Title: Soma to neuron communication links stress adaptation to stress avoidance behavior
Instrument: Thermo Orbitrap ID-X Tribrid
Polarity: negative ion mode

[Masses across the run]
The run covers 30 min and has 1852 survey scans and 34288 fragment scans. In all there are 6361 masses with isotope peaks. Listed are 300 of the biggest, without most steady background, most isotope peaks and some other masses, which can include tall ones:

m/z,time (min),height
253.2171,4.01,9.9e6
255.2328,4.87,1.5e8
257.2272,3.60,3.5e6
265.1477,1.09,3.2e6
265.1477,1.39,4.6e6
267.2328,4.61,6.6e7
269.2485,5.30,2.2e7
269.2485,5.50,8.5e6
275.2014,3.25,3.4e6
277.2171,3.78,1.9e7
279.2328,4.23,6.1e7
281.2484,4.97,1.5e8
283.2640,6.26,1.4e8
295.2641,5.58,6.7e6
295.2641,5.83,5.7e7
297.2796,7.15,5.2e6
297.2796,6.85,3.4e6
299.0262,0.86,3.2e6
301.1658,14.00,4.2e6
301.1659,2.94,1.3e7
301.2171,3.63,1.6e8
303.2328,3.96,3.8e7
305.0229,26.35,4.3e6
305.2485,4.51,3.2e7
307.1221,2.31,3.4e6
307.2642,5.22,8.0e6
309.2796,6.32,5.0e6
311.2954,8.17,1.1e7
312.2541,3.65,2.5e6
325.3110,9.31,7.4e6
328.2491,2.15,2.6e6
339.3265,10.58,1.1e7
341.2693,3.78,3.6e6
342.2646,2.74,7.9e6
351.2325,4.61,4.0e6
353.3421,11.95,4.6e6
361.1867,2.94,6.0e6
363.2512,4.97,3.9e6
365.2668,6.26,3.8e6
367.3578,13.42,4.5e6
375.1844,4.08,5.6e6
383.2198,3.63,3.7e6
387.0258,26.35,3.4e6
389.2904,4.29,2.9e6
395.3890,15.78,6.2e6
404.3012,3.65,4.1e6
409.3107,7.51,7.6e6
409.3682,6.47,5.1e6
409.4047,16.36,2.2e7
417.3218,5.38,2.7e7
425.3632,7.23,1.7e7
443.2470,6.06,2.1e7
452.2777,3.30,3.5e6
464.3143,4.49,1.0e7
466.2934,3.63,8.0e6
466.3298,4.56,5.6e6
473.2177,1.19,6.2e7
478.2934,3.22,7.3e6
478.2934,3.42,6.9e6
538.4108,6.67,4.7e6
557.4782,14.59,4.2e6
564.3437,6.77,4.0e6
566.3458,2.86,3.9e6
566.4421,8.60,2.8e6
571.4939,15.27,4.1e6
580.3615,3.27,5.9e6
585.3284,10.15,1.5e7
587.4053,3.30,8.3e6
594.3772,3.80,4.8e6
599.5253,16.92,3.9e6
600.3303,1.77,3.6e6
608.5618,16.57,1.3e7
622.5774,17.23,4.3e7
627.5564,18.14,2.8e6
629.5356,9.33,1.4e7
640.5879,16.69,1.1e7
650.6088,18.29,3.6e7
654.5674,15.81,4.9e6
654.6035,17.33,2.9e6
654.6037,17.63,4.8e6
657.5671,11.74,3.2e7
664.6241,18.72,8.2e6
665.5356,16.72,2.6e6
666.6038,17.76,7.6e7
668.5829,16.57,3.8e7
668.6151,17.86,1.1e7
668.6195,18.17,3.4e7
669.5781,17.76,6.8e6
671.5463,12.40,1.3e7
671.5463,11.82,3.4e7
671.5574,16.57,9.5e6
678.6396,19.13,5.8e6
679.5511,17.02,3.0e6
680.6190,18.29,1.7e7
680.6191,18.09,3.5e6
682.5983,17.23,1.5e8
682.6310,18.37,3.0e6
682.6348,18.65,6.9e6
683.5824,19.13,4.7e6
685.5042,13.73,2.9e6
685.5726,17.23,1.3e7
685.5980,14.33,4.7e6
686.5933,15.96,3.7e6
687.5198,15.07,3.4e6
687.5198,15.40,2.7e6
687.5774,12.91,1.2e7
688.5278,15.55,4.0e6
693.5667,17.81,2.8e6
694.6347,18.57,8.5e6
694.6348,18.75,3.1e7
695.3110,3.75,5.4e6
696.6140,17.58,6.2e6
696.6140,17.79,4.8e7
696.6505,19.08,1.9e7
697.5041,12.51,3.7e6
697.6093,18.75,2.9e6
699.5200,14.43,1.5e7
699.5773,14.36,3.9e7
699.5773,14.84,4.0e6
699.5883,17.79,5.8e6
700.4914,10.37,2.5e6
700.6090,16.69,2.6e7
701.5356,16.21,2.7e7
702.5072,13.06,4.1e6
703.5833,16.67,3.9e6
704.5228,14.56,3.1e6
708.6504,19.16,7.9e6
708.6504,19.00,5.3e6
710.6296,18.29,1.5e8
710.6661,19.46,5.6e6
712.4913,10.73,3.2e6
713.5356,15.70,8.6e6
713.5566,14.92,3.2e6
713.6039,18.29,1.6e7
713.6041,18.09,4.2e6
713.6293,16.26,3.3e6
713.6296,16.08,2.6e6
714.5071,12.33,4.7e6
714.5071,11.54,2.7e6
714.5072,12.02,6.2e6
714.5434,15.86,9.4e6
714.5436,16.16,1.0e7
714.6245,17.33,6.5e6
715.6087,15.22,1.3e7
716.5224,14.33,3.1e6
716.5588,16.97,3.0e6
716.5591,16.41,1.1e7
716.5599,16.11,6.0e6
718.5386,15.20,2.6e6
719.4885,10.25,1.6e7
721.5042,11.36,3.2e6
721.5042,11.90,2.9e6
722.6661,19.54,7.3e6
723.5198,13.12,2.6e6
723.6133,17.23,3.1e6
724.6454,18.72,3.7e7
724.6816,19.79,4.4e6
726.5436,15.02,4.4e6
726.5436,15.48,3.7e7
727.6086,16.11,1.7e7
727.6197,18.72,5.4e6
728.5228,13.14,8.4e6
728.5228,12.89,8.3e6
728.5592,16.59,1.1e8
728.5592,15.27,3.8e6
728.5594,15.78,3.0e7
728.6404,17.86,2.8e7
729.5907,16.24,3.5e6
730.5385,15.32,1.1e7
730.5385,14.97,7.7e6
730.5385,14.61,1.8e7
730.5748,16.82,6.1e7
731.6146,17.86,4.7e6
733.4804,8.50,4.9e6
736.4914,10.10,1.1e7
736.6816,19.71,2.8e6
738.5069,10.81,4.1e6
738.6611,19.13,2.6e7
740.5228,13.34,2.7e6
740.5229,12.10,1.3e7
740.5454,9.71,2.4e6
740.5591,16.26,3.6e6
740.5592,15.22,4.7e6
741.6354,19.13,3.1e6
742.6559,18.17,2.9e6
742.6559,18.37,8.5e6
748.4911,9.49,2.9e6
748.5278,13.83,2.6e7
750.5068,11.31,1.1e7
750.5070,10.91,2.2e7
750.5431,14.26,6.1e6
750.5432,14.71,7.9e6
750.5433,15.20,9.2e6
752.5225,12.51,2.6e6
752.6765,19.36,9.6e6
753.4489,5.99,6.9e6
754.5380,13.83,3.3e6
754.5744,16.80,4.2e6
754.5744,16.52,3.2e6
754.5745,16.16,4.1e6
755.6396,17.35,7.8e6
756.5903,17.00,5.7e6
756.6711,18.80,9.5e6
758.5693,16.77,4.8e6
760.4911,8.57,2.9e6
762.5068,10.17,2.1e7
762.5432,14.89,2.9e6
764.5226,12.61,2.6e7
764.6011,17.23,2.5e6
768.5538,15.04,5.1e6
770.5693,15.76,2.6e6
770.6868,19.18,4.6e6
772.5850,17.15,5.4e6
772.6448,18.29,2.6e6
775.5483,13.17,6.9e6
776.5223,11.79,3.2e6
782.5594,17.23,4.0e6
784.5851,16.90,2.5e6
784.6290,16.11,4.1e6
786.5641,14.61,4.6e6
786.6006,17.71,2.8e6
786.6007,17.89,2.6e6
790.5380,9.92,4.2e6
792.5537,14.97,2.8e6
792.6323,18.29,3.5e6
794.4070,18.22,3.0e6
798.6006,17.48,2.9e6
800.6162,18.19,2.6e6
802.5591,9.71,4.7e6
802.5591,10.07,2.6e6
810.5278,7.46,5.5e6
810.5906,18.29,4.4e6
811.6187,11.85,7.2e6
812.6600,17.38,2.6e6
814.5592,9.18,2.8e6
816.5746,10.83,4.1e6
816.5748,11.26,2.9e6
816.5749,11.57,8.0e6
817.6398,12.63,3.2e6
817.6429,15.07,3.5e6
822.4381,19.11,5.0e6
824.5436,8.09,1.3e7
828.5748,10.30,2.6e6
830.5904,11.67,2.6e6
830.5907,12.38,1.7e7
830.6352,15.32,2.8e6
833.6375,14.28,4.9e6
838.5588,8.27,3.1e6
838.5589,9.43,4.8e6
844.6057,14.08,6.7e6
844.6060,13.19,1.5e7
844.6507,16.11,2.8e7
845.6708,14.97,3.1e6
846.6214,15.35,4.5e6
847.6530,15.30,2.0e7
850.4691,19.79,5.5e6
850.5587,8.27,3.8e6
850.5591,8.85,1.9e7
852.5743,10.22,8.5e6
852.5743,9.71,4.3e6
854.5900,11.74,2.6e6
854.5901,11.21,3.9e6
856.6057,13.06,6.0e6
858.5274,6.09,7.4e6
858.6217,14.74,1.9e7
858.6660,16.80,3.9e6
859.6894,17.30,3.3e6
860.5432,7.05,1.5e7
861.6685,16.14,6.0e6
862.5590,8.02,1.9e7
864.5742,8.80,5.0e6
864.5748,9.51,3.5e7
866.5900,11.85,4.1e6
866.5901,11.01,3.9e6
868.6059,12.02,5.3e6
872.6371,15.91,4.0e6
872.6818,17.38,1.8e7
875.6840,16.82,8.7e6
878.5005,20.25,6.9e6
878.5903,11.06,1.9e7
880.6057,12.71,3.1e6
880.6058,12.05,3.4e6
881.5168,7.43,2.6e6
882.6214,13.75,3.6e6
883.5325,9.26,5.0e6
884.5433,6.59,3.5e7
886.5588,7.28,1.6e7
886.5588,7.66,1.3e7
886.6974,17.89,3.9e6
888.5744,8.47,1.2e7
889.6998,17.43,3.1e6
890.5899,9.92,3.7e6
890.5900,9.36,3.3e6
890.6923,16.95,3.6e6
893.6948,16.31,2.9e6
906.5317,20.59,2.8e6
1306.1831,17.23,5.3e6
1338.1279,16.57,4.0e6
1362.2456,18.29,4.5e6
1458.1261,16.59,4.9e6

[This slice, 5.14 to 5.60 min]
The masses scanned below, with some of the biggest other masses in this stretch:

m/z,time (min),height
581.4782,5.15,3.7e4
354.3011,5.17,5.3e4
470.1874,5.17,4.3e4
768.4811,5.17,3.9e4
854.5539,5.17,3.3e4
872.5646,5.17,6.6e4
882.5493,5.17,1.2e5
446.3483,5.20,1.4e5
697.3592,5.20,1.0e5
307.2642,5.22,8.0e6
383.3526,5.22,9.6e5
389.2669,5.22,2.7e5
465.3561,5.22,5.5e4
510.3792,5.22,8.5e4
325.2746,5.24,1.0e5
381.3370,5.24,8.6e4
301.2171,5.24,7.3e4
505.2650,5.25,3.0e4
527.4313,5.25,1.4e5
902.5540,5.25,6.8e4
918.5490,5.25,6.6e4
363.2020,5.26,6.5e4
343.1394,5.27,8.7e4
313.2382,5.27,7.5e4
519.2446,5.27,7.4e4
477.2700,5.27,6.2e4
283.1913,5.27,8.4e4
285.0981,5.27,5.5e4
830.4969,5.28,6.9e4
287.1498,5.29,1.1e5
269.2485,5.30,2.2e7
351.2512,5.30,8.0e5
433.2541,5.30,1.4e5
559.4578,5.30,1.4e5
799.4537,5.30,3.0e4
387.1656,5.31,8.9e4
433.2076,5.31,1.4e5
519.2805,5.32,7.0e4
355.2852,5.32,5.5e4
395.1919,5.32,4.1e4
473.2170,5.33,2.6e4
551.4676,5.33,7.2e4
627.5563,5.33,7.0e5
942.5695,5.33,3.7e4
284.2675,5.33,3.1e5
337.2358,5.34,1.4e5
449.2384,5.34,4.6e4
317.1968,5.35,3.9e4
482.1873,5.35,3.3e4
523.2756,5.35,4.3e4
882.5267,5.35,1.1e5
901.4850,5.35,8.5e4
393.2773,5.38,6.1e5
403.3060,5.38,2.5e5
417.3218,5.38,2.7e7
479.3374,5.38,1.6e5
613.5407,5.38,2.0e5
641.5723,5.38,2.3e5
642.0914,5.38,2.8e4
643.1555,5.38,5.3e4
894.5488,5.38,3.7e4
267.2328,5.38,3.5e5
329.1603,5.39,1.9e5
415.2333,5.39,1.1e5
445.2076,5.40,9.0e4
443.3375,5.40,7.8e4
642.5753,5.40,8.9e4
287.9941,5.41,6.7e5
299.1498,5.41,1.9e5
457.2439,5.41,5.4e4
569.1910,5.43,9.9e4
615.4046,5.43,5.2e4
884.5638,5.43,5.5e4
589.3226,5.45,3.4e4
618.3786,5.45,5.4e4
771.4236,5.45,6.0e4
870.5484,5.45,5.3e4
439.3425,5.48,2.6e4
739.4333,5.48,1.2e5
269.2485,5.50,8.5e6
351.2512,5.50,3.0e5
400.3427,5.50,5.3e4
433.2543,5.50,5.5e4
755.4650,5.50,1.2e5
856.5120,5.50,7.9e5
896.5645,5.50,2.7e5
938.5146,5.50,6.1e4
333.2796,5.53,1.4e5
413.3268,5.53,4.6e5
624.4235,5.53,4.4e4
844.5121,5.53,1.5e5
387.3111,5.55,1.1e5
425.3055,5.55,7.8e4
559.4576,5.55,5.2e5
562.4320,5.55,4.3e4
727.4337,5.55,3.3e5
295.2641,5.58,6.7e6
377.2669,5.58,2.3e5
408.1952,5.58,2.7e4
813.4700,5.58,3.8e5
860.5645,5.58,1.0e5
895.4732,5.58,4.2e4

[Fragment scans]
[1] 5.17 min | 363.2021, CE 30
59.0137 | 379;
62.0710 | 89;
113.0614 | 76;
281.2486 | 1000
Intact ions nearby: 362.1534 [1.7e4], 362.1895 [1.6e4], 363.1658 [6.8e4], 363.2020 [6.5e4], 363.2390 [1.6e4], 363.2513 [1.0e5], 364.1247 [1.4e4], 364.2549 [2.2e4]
The ion is C17H31O8-. A better scan would help confirm this. Some main peaks are unassigned, so the spectrum may be mixed. The spectrum may be mixed.

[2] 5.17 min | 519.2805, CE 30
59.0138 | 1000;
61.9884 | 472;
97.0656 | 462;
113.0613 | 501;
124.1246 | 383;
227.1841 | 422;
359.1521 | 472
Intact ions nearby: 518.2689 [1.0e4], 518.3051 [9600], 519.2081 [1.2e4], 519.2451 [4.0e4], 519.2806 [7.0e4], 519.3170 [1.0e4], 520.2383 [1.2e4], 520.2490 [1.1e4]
Tentative composition C25H43O11-. Another ion of the same compound would help confirm this.
Annotated peaks:
- 113.0613 C6H9O2-
- 97.0656 C6H9O-
- 59.0138 C2H3O2-

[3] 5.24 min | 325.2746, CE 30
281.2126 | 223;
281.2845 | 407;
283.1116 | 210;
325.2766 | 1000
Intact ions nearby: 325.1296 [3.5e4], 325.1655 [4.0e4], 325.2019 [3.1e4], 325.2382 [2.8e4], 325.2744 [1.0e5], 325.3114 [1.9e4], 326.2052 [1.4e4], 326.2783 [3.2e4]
Ion C20H37O3-, likely [M-H]- of C20H38O3; structure open. The spectrum may be mixed.
Structure candidates for C20H38O3 [M-H]-, most likely first:
- 3-oxoicosanoic acid, CCCCCCCCCCCCCCCCCC(=O)CC(=O)O, p=0.14
- 2-Oxophytanic acid, CC(C)CCCC(C)CCCC(C)CCCC(C)C(=O)C(=O)O, p=0.03
- not listed, p=0.83
Annotated peaks:
- 325.2766 C20H37O3- precursor
- 281.2845 C19H37O-
- 281.2126 C17H29O3-

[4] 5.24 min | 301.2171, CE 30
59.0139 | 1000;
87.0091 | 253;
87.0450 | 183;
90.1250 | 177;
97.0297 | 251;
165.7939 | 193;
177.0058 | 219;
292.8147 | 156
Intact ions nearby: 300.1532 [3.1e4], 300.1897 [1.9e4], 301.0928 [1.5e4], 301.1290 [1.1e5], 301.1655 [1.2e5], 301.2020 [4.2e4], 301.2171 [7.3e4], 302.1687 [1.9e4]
Tentative composition C20H29O2-. May be an in-source fragment. The spectrum may be mixed.
Annotated peaks:
- 97.0297 C5H5O2-
- 87.0450 C4H7O2-
- 59.0139 C2H3O2-

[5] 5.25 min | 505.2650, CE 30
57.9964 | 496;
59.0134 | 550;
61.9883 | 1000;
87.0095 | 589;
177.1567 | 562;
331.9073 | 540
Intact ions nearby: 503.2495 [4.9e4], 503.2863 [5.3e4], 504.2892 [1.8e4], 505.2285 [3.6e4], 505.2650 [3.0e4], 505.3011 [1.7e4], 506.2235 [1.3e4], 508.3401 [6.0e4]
Tentative composition C24H41O11-. Another ion of the same compound would help confirm this. Some main peaks are unassigned, so the spectrum may be mixed. The spectrum may be mixed.

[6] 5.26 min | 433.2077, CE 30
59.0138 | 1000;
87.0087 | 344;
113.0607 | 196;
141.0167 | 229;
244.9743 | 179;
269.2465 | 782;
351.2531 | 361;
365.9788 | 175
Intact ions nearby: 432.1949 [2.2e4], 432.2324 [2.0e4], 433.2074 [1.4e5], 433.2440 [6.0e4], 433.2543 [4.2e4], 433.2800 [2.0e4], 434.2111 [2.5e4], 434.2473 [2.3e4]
Tentative composition C20H33O10-. A better scan would help confirm this. The spectrum may be mixed.

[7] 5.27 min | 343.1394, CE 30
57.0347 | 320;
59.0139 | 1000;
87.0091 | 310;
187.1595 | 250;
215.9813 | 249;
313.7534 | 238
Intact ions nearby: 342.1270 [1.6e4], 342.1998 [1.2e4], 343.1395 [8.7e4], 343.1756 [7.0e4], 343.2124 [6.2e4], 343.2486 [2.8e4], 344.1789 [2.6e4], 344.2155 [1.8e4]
The ion is C16H23O8-.
Annotated peaks:
- 87.0091 C3H3O3-
- 59.0139 C2H3O2-
- 57.0347 C3H5O-

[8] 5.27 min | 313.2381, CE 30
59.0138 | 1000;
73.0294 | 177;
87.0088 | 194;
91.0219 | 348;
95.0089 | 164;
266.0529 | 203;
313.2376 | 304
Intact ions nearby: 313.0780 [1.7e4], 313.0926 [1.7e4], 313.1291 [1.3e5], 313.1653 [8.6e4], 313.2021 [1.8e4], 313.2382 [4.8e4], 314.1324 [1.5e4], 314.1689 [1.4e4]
Tentative composition C18H33O4-. The spectrum may be mixed.
Annotated peaks:
- 313.2376 C18H33O4- precursor
- 87.0088 C3H3O3-
- 73.0294 C3H5O2-
- 59.0138 C2H3O2-

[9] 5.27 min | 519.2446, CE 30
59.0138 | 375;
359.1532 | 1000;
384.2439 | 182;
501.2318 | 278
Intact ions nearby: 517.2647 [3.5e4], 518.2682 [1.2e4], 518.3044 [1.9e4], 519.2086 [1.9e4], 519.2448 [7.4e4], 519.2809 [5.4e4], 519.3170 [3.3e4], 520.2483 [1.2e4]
Tentative composition C24H39O12-. Another ion of the same compound would help confirm this. The spectrum may be mixed.

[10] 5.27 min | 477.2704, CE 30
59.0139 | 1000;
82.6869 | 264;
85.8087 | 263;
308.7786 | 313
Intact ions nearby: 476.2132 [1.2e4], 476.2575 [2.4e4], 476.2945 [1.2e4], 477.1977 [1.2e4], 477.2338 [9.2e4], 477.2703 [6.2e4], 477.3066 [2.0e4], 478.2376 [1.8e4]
Tentative composition C23H41O10-. A better scan would help confirm this. The spectrum may be mixed.
Annotated peaks:
- 59.0139 C2H3O2-

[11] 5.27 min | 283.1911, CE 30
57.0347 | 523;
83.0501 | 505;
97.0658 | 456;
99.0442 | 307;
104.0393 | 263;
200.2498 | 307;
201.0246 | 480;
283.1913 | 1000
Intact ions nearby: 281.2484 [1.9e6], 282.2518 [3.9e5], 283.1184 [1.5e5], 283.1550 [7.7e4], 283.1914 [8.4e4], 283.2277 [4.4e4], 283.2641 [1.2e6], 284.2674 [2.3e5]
The ion is C16H27O4-. A better scan would help confirm this. The spectrum may be mixed.
Structure candidates for C16H28O4 [M-H]-, most likely first:
- 4,4-dimethyl-2-nonyl-5-oxooxolane-3-carboxylic acid, CCCCCCCCCC1OC(=O)C(C)(C)C1C(=O)O, p=0.15
- not listed, p=0.85
Annotated peaks:
- 283.1913 C16H27O4- precursor
- 99.0442 C5H7O2-
- 97.0658 C6H9O-
- 83.0501 C5H7O-
- 57.0347 C3H5O-

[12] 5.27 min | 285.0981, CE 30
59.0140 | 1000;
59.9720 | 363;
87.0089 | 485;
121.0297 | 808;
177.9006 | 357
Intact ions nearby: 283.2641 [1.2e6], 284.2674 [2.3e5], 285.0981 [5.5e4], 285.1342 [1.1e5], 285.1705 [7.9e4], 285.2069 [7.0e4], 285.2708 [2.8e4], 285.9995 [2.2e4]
The ion is C13H17O7-. A better scan would help confirm this. The spectrum may be mixed.
Annotated peaks:
- 121.0297 C7H5O2-
- 87.0089 C3H3O3-
- 59.0140 C2H3O2-

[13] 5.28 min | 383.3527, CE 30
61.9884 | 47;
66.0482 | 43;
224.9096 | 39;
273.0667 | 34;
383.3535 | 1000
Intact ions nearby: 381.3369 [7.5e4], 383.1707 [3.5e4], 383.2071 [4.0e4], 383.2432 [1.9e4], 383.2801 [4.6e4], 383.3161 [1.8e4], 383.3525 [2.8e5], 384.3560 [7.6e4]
Tentative composition C24H47O3-. A better scan would help confirm this.

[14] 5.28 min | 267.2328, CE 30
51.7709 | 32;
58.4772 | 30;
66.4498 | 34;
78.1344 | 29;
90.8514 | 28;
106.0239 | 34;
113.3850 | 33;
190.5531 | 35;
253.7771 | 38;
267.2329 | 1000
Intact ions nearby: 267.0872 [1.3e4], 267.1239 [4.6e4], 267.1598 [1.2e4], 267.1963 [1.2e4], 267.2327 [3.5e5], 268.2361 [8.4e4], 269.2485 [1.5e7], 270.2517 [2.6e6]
The ion is C17H31O2-. A better scan would help confirm this.

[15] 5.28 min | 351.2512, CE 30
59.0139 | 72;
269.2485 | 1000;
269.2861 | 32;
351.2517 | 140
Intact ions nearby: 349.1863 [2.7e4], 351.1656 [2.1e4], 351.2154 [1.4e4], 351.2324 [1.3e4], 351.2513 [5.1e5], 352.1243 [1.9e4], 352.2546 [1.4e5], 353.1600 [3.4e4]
Tentative composition C19H36NaO4-. Another ion of the same compound would help confirm this.
Annotated peaks:
- 351.2517 C19H36NaO4- precursor
- 269.2485 C17H33O2-
- 59.0139 C2H3O2-

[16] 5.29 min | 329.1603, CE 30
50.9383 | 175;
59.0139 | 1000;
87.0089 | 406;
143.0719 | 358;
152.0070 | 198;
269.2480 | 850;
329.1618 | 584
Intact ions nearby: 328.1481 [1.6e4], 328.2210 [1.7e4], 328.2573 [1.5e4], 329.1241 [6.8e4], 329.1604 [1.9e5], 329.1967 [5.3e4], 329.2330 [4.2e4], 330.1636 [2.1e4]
The ion is C16H25O7-. A better scan would help confirm this.
Annotated peaks:
- 329.1618 C16H25O7- precursor
- 143.0719 C7H11O3-
- 87.0089 C3H3O3-
- 59.0139 C2H3O2-

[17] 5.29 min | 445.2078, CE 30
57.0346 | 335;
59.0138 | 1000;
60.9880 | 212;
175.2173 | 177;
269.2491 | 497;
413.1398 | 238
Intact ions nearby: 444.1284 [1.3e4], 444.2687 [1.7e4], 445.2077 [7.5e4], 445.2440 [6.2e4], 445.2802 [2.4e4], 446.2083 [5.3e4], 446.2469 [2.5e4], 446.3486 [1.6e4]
Formula: undetermined. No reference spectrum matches. The spectrum may be mixed.

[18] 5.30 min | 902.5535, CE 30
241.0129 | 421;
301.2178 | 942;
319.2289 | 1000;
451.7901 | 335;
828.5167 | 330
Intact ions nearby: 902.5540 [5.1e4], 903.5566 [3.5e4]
Tentative composition C50H81NO11P-. A better scan would help confirm this.
Annotated peaks:
- 828.5167 C47H75NO9P-
- 301.2178 C20H29O2-

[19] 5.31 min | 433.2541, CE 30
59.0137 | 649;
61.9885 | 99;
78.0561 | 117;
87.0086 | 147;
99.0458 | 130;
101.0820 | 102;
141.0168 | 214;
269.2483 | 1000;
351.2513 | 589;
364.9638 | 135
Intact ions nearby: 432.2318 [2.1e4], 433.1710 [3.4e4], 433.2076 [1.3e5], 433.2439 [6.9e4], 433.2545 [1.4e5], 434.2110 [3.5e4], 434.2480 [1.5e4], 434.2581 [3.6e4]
Formula: undetermined. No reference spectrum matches. The spectrum may be mixed.

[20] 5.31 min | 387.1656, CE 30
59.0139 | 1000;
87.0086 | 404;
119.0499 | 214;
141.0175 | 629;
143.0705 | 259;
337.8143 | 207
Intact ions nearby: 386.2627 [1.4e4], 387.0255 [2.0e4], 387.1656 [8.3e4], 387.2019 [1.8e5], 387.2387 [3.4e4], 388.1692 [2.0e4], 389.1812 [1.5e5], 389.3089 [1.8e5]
Tentative composition C18H27O9-. A better scan would help confirm this. The spectrum may be mixed.
Annotated peaks:
- 143.0705 C7H11O3-
- 119.0499 C8H7O-
- 87.0086 C3H3O3-
- 59.0139 C2H3O2-

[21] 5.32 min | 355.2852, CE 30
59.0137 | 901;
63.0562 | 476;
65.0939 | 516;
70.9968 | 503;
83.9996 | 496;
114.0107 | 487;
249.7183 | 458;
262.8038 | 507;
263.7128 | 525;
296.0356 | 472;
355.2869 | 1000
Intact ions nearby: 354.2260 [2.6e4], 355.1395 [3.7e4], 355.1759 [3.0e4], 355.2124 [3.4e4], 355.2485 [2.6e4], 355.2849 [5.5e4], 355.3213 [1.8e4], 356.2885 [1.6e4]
The ion is C21H39O4-. A better scan would help confirm this. Some main peaks are unassigned, so the spectrum may be mixed. The spectrum may be mixed.

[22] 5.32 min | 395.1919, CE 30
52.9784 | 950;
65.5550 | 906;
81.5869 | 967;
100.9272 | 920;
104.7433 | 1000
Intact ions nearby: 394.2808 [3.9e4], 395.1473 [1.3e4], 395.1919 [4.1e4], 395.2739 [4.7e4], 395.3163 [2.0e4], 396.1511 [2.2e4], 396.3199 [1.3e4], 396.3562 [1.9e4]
Tentative composition C17H31O10-. Another ion of the same compound would help confirm this. Some main peaks are unassigned, so the spectrum may be mixed. The spectrum may be mixed.

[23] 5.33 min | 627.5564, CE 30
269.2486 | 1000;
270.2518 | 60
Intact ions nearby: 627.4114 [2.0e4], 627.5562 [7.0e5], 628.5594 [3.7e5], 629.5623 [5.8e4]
Tentative composition C38H75O6-. A better scan would help confirm this.
Annotated peaks:
- 269.2486 C17H33O2-

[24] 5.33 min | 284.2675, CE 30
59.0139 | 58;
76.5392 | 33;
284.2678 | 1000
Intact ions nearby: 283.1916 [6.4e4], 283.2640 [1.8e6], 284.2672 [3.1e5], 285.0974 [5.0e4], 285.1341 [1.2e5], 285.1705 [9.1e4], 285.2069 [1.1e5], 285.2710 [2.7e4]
Ion C18H35O2-, likely [M-H]- of C18H36O2; structure open. What was isolated is the M+1 isotope of that ion.

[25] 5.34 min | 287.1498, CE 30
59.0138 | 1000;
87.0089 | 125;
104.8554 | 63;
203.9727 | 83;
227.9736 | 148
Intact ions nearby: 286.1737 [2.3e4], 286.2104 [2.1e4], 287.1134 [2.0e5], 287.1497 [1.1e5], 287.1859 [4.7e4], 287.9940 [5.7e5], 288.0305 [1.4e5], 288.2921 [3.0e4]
Tentative composition C14H23O6-. The spectrum may be mixed.
Annotated peaks:
- 87.0089 C3H3O3-
- 59.0138 C2H3O2-

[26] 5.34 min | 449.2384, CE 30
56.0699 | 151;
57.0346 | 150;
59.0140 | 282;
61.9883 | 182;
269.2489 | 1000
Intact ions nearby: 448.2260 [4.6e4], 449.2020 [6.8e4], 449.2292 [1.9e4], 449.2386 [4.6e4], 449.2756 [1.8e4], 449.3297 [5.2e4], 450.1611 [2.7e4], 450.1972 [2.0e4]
The ion is C21H37O10-. Another ion of the same compound would help confirm this.
Annotated peaks:
- 269.2489 C17H33O2-
- 59.0140 C2H3O2-
- 57.0346 C3H5O-

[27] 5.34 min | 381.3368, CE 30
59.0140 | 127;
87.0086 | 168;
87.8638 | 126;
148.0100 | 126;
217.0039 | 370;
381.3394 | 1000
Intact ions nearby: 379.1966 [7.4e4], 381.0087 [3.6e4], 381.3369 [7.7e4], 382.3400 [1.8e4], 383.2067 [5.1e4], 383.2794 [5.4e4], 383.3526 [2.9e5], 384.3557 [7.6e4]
Tentative composition C24H45O3-. A better scan would help confirm this.

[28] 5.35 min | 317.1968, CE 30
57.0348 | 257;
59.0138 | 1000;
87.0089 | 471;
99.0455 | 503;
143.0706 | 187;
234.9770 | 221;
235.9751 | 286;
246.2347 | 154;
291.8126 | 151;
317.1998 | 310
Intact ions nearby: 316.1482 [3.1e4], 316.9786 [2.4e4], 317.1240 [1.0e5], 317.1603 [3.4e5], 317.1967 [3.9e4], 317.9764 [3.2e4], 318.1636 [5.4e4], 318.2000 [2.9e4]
Formula: undetermined. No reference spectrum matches. The spectrum may be mixed.

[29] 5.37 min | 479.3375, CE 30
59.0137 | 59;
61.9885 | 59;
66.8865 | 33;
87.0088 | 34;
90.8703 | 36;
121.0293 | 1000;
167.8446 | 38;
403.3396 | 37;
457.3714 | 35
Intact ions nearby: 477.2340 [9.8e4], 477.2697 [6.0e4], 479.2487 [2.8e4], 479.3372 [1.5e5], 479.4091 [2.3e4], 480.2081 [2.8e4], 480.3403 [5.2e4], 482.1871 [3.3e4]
The ion is C28H47O6-.
Annotated peaks:
- 121.0293 C7H5O2-
- 59.0137 C2H3O2-

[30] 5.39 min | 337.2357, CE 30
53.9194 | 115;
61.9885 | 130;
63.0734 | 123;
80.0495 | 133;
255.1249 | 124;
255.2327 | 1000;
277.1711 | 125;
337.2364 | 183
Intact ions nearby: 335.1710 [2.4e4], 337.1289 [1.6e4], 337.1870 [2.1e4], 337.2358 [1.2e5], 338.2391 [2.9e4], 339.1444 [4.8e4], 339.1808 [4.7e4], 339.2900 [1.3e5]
Tentative composition C18H34NaO4-. Another ion of the same compound would help confirm this.
Annotated peaks:
- 337.2364 C18H34NaO4- precursor
- 255.2327 C16H31O2-

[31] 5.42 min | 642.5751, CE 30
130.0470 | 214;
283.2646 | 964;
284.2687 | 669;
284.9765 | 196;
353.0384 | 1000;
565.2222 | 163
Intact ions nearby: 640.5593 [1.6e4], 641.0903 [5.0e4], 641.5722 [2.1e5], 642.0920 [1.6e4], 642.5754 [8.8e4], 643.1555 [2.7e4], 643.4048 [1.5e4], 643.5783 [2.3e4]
Tentative composition C39H77O6-. What was isolated is the M+1 isotope of that ion.

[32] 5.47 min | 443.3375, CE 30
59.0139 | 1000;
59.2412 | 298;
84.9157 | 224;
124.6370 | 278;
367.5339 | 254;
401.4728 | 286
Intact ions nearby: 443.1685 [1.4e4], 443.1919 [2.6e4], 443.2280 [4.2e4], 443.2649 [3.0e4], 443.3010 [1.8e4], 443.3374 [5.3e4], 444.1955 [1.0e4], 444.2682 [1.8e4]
Tentative composition C25H47O6-. A better scan would help confirm this. Some main peaks are unassigned, so the spectrum may be mixed. The spectrum may be mixed.

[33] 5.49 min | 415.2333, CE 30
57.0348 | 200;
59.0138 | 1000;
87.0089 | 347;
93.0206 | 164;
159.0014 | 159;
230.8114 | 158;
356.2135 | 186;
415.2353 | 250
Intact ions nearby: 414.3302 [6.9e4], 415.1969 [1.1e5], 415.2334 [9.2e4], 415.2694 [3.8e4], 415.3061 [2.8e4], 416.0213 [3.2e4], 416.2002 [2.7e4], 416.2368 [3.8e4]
The ion is C21H35O8-.
Annotated peaks:
- 415.2353 C21H35O8- precursor
- 87.0089 C3H3O3-
- 59.0138 C2H3O2-
- 57.0348 C3H5O-

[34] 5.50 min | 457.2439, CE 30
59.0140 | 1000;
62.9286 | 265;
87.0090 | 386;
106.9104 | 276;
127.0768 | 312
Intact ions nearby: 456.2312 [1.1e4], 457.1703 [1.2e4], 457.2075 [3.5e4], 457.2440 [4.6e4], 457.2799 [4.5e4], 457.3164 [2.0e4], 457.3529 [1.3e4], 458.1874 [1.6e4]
Tentative composition C23H37O9-. The spectrum may be mixed.
Annotated peaks:
- 127.0768 C7H11O2-
- 87.0090 C3H3O3-
- 59.0140 C2H3O2-

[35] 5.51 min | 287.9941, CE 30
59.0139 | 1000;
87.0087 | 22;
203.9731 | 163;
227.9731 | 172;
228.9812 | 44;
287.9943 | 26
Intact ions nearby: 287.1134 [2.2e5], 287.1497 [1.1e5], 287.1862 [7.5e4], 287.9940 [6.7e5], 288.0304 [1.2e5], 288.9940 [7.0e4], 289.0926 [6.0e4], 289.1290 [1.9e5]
Losses from the precursor: C2H4O2 to 227.9731. Ranked ion formulas (unconfirmed): C8H8N3O5P2- 0.67; C6H11NO8PS- 0.28. The first would be C8H9N3O5P2 as [M-H]-. Assuming C8H8N3O5P2-: fragment formulas: 227.9731 C6H4N3O3P2-, 203.9731 C4H4N3O3P2-, 59.0139 C2H3O2-. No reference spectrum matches.

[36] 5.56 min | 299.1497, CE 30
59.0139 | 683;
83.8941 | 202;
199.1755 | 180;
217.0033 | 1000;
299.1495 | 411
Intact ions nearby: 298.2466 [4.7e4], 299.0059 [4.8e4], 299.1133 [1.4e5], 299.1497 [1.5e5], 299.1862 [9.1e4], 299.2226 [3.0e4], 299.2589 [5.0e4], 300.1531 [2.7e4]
The ion is C15H23O6-. Another ion of the same compound would help confirm this. The spectrum may be mixed.

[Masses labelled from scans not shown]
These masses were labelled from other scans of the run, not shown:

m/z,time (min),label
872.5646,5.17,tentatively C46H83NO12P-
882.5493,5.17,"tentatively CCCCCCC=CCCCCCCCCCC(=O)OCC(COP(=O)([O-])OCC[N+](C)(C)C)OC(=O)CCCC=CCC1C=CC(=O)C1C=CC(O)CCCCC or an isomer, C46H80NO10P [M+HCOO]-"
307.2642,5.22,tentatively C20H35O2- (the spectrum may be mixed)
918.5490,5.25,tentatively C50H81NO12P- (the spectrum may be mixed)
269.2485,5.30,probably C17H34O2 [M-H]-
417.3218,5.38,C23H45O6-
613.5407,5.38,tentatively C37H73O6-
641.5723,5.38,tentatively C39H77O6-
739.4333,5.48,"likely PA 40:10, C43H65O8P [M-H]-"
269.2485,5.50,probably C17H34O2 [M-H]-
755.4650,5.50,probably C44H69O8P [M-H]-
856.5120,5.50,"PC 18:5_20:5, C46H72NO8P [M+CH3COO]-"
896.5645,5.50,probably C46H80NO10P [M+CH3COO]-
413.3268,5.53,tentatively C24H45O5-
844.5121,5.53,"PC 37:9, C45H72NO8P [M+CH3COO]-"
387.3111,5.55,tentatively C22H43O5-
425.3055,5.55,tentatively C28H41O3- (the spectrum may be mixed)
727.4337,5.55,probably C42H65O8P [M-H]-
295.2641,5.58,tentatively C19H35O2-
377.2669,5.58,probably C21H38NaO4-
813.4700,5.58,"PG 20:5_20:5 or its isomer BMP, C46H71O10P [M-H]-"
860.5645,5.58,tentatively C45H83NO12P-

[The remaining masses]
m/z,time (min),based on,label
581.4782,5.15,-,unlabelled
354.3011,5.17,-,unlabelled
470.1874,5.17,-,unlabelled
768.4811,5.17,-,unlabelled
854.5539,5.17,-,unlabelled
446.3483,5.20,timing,probably [M+NO3]- of the molecule that gives 383.3526 (tentatively C24H48O3)
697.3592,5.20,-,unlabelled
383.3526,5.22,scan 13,"tentatively C24H47O3-, which with 446.3483 and 465.3561 fits [M-H]- of C24H48O3"
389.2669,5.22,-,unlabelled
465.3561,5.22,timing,probably [M-H+CH3COONa]- of the molecule that gives 383.3526 (tentatively C24H48O3)
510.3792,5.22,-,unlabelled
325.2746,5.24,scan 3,probably C20H38O3 [M-H]- (the spectrum may be mixed)
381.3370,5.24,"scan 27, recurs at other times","tentatively C24H45O3- (perhaps background, or a peak's tail)"
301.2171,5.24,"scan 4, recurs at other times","tentatively C20H29O2- (the spectrum may be mixed) (perhaps background, or a peak's tail)"
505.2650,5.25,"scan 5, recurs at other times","tentatively C24H41O11- (the spectrum may be mixed) (perhaps background, or a peak's tail)"
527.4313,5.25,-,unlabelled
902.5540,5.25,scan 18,tentatively C50H81NO11P-
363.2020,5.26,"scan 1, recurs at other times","probably C17H31O8- (the spectrum may be mixed) (perhaps background, or a peak's tail)"
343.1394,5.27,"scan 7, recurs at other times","C16H23O8- (perhaps background, or a peak's tail)"
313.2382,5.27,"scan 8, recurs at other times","tentatively C18H33O4- (the spectrum may be mixed) (perhaps background, or a peak's tail)"
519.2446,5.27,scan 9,tentatively C24H39O12- (the spectrum may be mixed)
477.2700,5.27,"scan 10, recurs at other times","tentatively C23H41O10- (the spectrum may be mixed) (perhaps background, or a peak's tail)"
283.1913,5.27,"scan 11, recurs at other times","probably C16H27O4- (the spectrum may be mixed) (perhaps background, or a peak's tail)"
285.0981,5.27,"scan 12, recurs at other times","probably C13H17O7- (the spectrum may be mixed) (perhaps background, or a peak's tail)"
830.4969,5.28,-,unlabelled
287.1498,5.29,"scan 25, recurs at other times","tentatively C14H23O6- (the spectrum may be mixed) (perhaps background, or a peak's tail)"
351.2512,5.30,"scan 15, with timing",probably [M-H+CH3COONa]- of the molecule that gives 269.2485 (C17H34O2)
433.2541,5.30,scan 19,unlabelled
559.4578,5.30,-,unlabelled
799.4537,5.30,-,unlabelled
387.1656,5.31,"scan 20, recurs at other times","tentatively C18H27O9- (the spectrum may be mixed) (perhaps background, or a peak's tail)"
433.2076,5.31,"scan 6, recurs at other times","tentatively C20H33O10- (the spectrum may be mixed) (perhaps background, or a peak's tail)"
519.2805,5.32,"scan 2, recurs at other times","tentatively C25H43O11- (perhaps background, or a peak's tail)"
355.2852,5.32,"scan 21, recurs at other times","probably C21H39O4- (the spectrum may be mixed) (perhaps background, or a peak's tail)"
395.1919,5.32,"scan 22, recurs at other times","tentatively C17H31O10- (the spectrum may be mixed) (perhaps background, or a peak's tail)"
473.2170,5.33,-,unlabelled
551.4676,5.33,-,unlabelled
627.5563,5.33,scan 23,tentatively C38H75O6-
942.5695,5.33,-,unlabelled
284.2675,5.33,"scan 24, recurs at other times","perhaps an isotope peak of C18H35O2- (perhaps background, or a peak's tail)"
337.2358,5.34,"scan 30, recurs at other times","tentatively C18H34NaO4- (perhaps background, or a peak's tail)"
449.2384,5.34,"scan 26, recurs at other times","probably C21H37O10- (perhaps background, or a peak's tail)"
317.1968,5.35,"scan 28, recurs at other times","unlabelled (perhaps background, or a peak's tail)"
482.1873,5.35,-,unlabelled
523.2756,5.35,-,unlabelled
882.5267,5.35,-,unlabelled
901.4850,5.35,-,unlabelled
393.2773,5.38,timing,probably [M+Cl]- of the molecule that gives 417.3218 (C21H42O4)
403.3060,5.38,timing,probably [M+HCOO]- of the molecule that gives 417.3218 (C21H42O4)
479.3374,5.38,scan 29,C28H47O6-
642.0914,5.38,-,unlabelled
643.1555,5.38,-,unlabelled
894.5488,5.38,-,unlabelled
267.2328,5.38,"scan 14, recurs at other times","probably C17H31O2- (perhaps background, or a peak's tail)"
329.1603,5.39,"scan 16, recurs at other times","probably C16H25O7- (perhaps background, or a peak's tail)"
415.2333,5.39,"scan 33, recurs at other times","C21H35O8- (perhaps background, or a peak's tail)"
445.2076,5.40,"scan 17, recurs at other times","unlabelled (perhaps background, or a peak's tail)"
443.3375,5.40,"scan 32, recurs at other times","tentatively C25H47O6- (the spectrum may be mixed) (perhaps background, or a peak's tail)"
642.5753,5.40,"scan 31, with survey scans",probably an isotope peak of 641.5723
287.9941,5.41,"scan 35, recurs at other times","unlabelled (perhaps background, or a peak's tail)"
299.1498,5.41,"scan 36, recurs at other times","probably C15H23O6- (the spectrum may be mixed) (perhaps background, or a peak's tail)"
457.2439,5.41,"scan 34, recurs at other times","tentatively C23H37O9- (the spectrum may be mixed) (perhaps background, or a peak's tail)"
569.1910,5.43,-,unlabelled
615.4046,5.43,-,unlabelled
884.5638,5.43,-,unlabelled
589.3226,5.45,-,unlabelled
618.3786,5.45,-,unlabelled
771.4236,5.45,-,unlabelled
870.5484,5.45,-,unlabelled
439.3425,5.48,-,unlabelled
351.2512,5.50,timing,probably [M-H+CH3COONa]- of the molecule that gives 269.2485 (C17H34O2)
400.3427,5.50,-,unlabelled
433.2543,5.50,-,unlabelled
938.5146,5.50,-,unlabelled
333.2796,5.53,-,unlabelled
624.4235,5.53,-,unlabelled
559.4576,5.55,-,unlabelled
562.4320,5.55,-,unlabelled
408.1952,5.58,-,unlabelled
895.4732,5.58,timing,probably [M-H+CH3COONa]- of the molecule that gives 813.4700 (PG 20:5_20:5 or its isomer BMP)

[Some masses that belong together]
- At 5.22 min, 3 masses probably come from one molecule, C24H48O3: 383.3526 [M-H]-, 446.3483 [M+NO3]- and 465.3561 [M-H+CH3COONa]-.
- At 5.30 min, 2 masses probably come from one molecule, C17H34O2: 269.2485 [M-H]- and 351.2512 [M-H+CH3COONa]-.
- At 5.38 min, 3 masses probably come from one molecule, C21H42O4: 417.3218 [M+CH3COO]-, 403.3060 [M+HCOO]- and 393.2773 [M+Cl]-.
- At 5.50 min, 2 masses probably come from one molecule, C17H34O2: 269.2485 [M-H]- and 351.2512 [M-H+CH3COONa]-.
- At 5.58 min, 2 masses probably come from one molecule, PG 20:5_20:5 or its isomer BMP (C46H71O10P): 813.4700 [M-H]- and 895.4732 [M-H+CH3COONa]-.